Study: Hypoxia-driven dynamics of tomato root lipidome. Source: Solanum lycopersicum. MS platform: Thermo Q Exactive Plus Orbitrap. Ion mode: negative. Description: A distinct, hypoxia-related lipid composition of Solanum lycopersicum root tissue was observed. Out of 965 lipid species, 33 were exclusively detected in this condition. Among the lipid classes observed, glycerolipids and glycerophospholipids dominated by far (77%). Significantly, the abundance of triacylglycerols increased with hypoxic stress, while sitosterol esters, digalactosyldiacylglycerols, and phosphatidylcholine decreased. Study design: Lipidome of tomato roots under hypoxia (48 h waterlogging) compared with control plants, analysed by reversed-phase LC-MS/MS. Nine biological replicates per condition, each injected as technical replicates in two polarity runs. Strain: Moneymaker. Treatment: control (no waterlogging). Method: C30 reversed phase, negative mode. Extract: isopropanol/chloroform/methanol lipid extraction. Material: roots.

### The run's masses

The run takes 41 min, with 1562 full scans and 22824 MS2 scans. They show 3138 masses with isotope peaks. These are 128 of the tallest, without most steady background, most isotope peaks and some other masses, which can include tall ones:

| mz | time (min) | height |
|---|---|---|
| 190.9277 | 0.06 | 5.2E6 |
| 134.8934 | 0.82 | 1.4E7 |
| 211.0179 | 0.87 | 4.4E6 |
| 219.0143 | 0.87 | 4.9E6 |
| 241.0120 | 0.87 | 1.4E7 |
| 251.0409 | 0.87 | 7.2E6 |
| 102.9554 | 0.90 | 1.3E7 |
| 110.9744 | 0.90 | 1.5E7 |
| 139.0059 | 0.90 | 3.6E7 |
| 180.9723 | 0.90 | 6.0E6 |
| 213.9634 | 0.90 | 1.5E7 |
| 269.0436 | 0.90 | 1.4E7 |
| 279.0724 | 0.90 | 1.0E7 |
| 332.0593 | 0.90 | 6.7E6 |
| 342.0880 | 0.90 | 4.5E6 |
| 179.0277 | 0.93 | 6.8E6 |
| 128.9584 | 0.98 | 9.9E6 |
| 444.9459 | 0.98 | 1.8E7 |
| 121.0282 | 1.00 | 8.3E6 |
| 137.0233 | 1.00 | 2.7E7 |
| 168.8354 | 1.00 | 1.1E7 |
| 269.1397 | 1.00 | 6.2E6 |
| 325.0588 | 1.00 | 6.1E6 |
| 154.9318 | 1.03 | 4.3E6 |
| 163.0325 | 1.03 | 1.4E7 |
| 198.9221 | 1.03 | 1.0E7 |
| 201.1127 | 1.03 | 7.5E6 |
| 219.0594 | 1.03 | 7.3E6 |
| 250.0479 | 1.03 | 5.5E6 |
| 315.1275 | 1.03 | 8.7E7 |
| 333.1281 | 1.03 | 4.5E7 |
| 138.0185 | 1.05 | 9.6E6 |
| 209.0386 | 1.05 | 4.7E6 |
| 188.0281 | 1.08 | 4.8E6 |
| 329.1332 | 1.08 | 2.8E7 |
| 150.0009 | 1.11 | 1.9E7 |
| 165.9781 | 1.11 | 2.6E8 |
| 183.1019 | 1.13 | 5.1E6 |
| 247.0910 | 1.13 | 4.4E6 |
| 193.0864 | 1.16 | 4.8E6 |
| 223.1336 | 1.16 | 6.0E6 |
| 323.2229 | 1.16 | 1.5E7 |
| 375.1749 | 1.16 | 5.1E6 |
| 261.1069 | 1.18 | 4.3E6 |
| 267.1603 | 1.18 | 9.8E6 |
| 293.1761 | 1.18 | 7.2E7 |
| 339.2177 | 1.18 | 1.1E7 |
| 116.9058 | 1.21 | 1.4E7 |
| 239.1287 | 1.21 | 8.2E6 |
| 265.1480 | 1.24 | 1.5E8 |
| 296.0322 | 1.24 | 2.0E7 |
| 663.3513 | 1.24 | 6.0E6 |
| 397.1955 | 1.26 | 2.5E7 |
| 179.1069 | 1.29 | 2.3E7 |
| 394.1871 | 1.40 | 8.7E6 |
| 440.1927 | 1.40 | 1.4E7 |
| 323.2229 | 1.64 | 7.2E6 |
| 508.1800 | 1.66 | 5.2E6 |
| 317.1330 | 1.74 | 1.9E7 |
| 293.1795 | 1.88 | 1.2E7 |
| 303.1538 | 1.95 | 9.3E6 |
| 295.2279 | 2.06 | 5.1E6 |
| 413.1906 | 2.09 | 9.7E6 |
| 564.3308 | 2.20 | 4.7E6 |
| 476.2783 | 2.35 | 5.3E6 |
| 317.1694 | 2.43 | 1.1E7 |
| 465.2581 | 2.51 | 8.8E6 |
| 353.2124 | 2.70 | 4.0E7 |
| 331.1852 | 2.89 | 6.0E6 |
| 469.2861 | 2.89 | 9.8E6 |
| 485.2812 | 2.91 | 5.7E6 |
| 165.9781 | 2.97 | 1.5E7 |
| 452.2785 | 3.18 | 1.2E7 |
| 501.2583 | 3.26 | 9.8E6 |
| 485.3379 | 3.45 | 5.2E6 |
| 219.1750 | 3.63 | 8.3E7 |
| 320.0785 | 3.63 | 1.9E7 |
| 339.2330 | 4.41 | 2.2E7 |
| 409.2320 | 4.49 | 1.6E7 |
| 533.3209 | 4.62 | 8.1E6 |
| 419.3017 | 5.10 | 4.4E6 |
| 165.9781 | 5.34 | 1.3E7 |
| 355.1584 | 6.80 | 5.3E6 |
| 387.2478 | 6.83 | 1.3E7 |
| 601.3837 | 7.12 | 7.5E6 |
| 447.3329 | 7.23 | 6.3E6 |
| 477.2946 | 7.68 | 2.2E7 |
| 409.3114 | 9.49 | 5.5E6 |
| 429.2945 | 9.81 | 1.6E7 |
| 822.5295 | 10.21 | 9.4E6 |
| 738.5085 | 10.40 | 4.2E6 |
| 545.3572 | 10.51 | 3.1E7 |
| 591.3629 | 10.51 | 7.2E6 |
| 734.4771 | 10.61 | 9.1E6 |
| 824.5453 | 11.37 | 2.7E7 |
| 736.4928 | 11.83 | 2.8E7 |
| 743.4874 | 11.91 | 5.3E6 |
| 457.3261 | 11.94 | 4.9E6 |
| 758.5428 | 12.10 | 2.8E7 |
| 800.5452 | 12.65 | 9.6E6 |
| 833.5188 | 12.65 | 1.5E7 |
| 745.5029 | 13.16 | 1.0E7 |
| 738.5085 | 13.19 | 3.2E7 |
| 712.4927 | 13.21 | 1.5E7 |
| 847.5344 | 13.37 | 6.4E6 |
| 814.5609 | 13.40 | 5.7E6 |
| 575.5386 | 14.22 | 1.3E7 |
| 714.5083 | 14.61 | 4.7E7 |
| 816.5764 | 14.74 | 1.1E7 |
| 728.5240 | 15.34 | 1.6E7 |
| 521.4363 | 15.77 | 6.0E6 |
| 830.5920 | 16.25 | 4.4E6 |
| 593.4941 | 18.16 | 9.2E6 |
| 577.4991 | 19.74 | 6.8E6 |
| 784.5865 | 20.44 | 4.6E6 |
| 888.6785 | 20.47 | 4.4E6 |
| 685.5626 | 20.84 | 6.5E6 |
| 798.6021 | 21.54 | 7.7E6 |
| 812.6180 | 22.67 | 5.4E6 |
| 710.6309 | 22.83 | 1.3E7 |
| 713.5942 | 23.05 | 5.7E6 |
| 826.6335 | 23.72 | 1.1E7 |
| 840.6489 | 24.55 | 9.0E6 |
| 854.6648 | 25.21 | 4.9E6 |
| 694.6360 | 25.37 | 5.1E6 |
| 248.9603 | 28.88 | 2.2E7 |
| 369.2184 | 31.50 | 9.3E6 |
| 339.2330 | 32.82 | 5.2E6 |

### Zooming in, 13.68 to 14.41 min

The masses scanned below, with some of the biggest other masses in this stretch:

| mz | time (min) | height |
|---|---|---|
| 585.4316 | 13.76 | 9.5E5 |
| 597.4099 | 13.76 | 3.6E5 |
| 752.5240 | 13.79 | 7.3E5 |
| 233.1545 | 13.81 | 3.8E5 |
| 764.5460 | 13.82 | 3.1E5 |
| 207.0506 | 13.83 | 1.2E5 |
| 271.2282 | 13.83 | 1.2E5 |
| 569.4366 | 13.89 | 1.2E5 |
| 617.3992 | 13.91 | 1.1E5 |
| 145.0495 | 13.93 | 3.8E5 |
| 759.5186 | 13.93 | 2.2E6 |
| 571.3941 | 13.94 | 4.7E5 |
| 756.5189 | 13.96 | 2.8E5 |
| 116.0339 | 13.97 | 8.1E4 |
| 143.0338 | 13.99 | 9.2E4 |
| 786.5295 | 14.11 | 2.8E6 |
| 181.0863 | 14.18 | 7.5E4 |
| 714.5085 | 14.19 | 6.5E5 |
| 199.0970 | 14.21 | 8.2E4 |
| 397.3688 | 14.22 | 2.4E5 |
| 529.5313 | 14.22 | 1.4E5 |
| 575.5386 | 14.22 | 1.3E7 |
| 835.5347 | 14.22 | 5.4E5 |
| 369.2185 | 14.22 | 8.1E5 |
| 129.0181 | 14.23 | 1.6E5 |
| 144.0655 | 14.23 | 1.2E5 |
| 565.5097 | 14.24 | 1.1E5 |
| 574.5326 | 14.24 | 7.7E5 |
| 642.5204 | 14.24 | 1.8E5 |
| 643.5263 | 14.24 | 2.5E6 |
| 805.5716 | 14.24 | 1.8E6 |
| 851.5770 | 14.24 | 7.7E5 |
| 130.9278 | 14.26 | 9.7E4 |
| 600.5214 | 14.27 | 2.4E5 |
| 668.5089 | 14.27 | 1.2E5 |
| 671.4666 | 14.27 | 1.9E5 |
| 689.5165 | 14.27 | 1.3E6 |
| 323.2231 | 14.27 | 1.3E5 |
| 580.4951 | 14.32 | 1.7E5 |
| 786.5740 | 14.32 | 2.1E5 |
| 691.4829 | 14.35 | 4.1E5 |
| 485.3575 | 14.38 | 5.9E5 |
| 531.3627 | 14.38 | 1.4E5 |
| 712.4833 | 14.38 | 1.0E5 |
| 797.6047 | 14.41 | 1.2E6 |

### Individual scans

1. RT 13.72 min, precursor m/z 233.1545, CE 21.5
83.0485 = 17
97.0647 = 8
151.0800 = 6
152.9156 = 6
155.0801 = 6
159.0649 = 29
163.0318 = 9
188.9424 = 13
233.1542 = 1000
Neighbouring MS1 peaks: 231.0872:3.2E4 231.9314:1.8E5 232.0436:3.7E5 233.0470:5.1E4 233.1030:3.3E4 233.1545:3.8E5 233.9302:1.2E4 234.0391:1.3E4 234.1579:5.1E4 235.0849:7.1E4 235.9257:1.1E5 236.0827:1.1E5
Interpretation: Tentative composition C15H21O2-. A better scan would help confirm this.

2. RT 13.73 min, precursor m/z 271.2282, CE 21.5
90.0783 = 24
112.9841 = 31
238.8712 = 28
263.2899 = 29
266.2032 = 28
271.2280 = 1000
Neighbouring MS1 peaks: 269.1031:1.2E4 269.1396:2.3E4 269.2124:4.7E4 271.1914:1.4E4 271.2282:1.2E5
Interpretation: The ion is C16H31O3-. A better scan would help confirm this.

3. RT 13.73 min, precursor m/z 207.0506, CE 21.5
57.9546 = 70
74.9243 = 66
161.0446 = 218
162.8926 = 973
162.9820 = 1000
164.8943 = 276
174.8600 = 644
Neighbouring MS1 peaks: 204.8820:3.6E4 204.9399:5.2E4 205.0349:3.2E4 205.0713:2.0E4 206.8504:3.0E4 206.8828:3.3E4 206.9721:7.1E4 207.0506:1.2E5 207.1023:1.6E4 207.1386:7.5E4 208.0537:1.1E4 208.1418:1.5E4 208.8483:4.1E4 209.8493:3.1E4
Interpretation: Reads as inorganic or metal-containing ion. The spectrum may be mixed.

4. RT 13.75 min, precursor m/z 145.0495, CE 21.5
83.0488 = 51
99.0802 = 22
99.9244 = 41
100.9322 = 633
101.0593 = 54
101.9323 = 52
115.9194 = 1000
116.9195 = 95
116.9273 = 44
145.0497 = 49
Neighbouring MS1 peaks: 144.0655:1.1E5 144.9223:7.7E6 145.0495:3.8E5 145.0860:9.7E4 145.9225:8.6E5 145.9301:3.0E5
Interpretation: Reads as inorganic or metal-containing ion. The spectrum may be mixed.

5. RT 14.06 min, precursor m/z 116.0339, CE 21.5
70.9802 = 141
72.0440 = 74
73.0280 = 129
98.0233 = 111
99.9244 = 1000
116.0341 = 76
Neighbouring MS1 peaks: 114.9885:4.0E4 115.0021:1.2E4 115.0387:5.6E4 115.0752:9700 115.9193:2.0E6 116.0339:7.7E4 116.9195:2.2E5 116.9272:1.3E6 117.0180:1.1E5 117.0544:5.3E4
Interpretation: No annotation. The spectrum may be mixed.

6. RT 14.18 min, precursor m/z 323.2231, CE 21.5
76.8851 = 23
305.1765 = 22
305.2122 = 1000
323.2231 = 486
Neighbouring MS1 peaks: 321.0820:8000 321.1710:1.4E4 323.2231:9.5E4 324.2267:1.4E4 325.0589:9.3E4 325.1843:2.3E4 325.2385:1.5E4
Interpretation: Ion C19H31O4-, likely [M-H]- of C19H32O4; structure open.
Peaks: 305.2122 C19H29O3-; 323.2231 C19H31O4- precursor

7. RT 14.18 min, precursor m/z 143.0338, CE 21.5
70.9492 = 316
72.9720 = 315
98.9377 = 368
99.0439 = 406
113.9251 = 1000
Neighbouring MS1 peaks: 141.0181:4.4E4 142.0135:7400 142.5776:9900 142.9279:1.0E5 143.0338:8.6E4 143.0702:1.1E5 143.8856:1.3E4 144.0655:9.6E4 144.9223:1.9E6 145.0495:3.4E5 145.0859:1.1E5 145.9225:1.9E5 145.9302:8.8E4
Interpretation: Reads as inorganic or metal-containing ion. A better scan would help confirm this. The spectrum may be mixed.

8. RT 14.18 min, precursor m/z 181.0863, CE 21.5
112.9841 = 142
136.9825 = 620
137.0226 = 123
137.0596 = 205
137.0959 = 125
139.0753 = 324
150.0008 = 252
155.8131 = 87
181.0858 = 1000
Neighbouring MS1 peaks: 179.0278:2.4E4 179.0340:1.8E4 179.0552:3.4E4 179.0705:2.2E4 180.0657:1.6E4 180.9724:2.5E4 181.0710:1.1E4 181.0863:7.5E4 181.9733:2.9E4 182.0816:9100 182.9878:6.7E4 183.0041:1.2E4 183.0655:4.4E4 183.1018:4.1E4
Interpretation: Neutral losses: C2H2O to 139.0753, CO2 to 137.0959.

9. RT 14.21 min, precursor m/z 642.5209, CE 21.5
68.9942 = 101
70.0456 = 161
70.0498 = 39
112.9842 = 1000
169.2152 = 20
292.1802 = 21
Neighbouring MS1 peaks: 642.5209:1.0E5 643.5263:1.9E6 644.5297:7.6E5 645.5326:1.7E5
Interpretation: Reads as inorganic or metal-containing ion. A better scan would help confirm this.

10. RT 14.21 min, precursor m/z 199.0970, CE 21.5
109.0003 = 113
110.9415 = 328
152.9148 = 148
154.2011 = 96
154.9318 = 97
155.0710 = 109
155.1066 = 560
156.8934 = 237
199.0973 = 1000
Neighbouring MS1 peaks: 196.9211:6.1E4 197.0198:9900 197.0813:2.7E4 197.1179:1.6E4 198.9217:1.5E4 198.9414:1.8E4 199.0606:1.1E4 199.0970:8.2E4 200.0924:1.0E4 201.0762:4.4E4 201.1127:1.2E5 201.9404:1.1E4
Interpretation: Neutral losses: CO2 to 155.1066.

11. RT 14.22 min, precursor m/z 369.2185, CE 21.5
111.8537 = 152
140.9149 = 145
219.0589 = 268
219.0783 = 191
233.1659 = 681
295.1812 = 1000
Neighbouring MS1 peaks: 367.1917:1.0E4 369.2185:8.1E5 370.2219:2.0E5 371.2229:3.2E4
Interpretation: Tentative composition C22H29N2O3-.
Peaks: 219.0783 C11H11N2O3-; 233.1659 C14H21N2O-; 295.1812 C19H23N2O-

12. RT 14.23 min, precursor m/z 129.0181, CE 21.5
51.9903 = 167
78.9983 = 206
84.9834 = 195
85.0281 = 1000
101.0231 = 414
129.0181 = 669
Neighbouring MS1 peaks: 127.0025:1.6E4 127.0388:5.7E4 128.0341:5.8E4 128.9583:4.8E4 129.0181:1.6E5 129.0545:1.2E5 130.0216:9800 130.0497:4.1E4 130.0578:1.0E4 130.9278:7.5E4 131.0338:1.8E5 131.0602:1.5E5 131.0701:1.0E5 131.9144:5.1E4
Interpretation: Reads as inorganic or metal-containing ion. A better scan would help confirm this. The spectrum may be mixed.

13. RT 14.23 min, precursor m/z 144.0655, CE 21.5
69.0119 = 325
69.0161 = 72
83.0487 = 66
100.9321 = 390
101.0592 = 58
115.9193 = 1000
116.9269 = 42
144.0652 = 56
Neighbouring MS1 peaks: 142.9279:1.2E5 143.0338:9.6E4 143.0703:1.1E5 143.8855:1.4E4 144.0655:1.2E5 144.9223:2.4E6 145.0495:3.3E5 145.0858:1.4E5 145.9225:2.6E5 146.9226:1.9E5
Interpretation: Reads as inorganic or metal-containing ion. A better scan would help confirm this.

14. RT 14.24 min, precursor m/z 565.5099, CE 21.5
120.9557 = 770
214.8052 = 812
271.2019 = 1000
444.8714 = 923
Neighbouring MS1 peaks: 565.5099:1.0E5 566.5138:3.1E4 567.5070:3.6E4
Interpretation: Reads as inorganic or metal-containing ion.

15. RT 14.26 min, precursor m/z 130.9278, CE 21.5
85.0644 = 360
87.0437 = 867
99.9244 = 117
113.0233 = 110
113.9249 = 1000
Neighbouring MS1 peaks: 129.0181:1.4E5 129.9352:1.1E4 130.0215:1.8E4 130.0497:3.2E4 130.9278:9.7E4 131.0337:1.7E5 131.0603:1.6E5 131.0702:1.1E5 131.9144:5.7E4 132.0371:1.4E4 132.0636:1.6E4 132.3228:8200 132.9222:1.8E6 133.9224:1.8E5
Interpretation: Reads as inorganic or metal-containing ion. A better scan would help confirm this. The spectrum may be mixed.

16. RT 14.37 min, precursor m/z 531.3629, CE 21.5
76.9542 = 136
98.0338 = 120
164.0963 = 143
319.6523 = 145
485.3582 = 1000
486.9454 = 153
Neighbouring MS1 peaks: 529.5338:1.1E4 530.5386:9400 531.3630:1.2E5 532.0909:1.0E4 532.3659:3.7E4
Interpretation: Neutral losses: CH2O2 to 485.3582. Ranked ion formulas (unconfirmed): C31H51N2O3S-, score 0.33.

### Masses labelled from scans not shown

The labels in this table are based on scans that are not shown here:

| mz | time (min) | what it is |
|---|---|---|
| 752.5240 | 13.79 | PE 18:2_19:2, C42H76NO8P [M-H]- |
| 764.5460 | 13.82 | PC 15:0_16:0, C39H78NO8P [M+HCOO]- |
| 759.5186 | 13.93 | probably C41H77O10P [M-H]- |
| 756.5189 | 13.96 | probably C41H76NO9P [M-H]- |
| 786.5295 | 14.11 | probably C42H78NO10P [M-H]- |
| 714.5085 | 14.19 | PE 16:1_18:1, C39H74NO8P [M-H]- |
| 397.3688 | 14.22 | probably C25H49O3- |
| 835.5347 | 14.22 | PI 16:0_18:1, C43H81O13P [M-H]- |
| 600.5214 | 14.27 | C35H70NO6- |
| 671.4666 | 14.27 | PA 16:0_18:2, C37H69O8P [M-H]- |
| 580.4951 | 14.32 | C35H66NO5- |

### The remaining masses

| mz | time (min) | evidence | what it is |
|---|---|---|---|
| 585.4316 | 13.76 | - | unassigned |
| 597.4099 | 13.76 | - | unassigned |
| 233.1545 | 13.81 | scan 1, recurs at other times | tentatively C15H21O2- (perhaps background, or a peak's tail) |
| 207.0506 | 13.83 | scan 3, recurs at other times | probably an inorganic or metal-containing ion (perhaps background, or a peak's tail) |
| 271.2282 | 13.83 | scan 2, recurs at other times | probably C16H31O3- (perhaps background, or a peak's tail) |
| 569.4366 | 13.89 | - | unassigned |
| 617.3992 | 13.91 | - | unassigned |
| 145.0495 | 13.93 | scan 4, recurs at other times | probably an inorganic or metal-containing ion (perhaps background, or a peak's tail) |
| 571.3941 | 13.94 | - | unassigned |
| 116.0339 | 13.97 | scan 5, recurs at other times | unassigned (perhaps background, or a peak's tail) |
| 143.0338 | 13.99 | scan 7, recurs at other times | probably an inorganic or metal-containing ion (perhaps background, or a peak's tail) |
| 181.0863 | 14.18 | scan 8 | unassigned |
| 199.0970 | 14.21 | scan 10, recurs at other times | unassigned (perhaps background, or a peak's tail) |
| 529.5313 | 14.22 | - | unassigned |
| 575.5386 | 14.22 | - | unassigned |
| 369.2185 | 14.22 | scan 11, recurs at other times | tentatively C22H29N2O3- (perhaps background, or a peak's tail) |
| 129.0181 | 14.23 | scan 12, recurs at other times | probably an inorganic or metal-containing ion (perhaps background, or a peak's tail) |
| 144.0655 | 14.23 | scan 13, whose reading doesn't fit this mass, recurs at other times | unassigned (perhaps background, or a peak's tail) |
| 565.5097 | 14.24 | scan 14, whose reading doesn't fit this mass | unassigned |
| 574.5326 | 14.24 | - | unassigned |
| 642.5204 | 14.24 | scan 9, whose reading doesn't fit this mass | unassigned |
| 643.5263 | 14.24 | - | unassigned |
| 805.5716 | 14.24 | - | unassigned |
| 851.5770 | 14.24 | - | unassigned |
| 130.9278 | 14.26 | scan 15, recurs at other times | probably an inorganic or metal-containing ion (perhaps background, or a peak's tail) |
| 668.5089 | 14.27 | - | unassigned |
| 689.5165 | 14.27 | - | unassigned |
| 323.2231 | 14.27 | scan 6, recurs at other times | probably C19H32O4 [M-H]- (perhaps background, or a peak's tail) |
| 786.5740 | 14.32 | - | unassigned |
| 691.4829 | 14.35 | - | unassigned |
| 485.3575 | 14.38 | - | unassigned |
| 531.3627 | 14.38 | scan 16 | unassigned |
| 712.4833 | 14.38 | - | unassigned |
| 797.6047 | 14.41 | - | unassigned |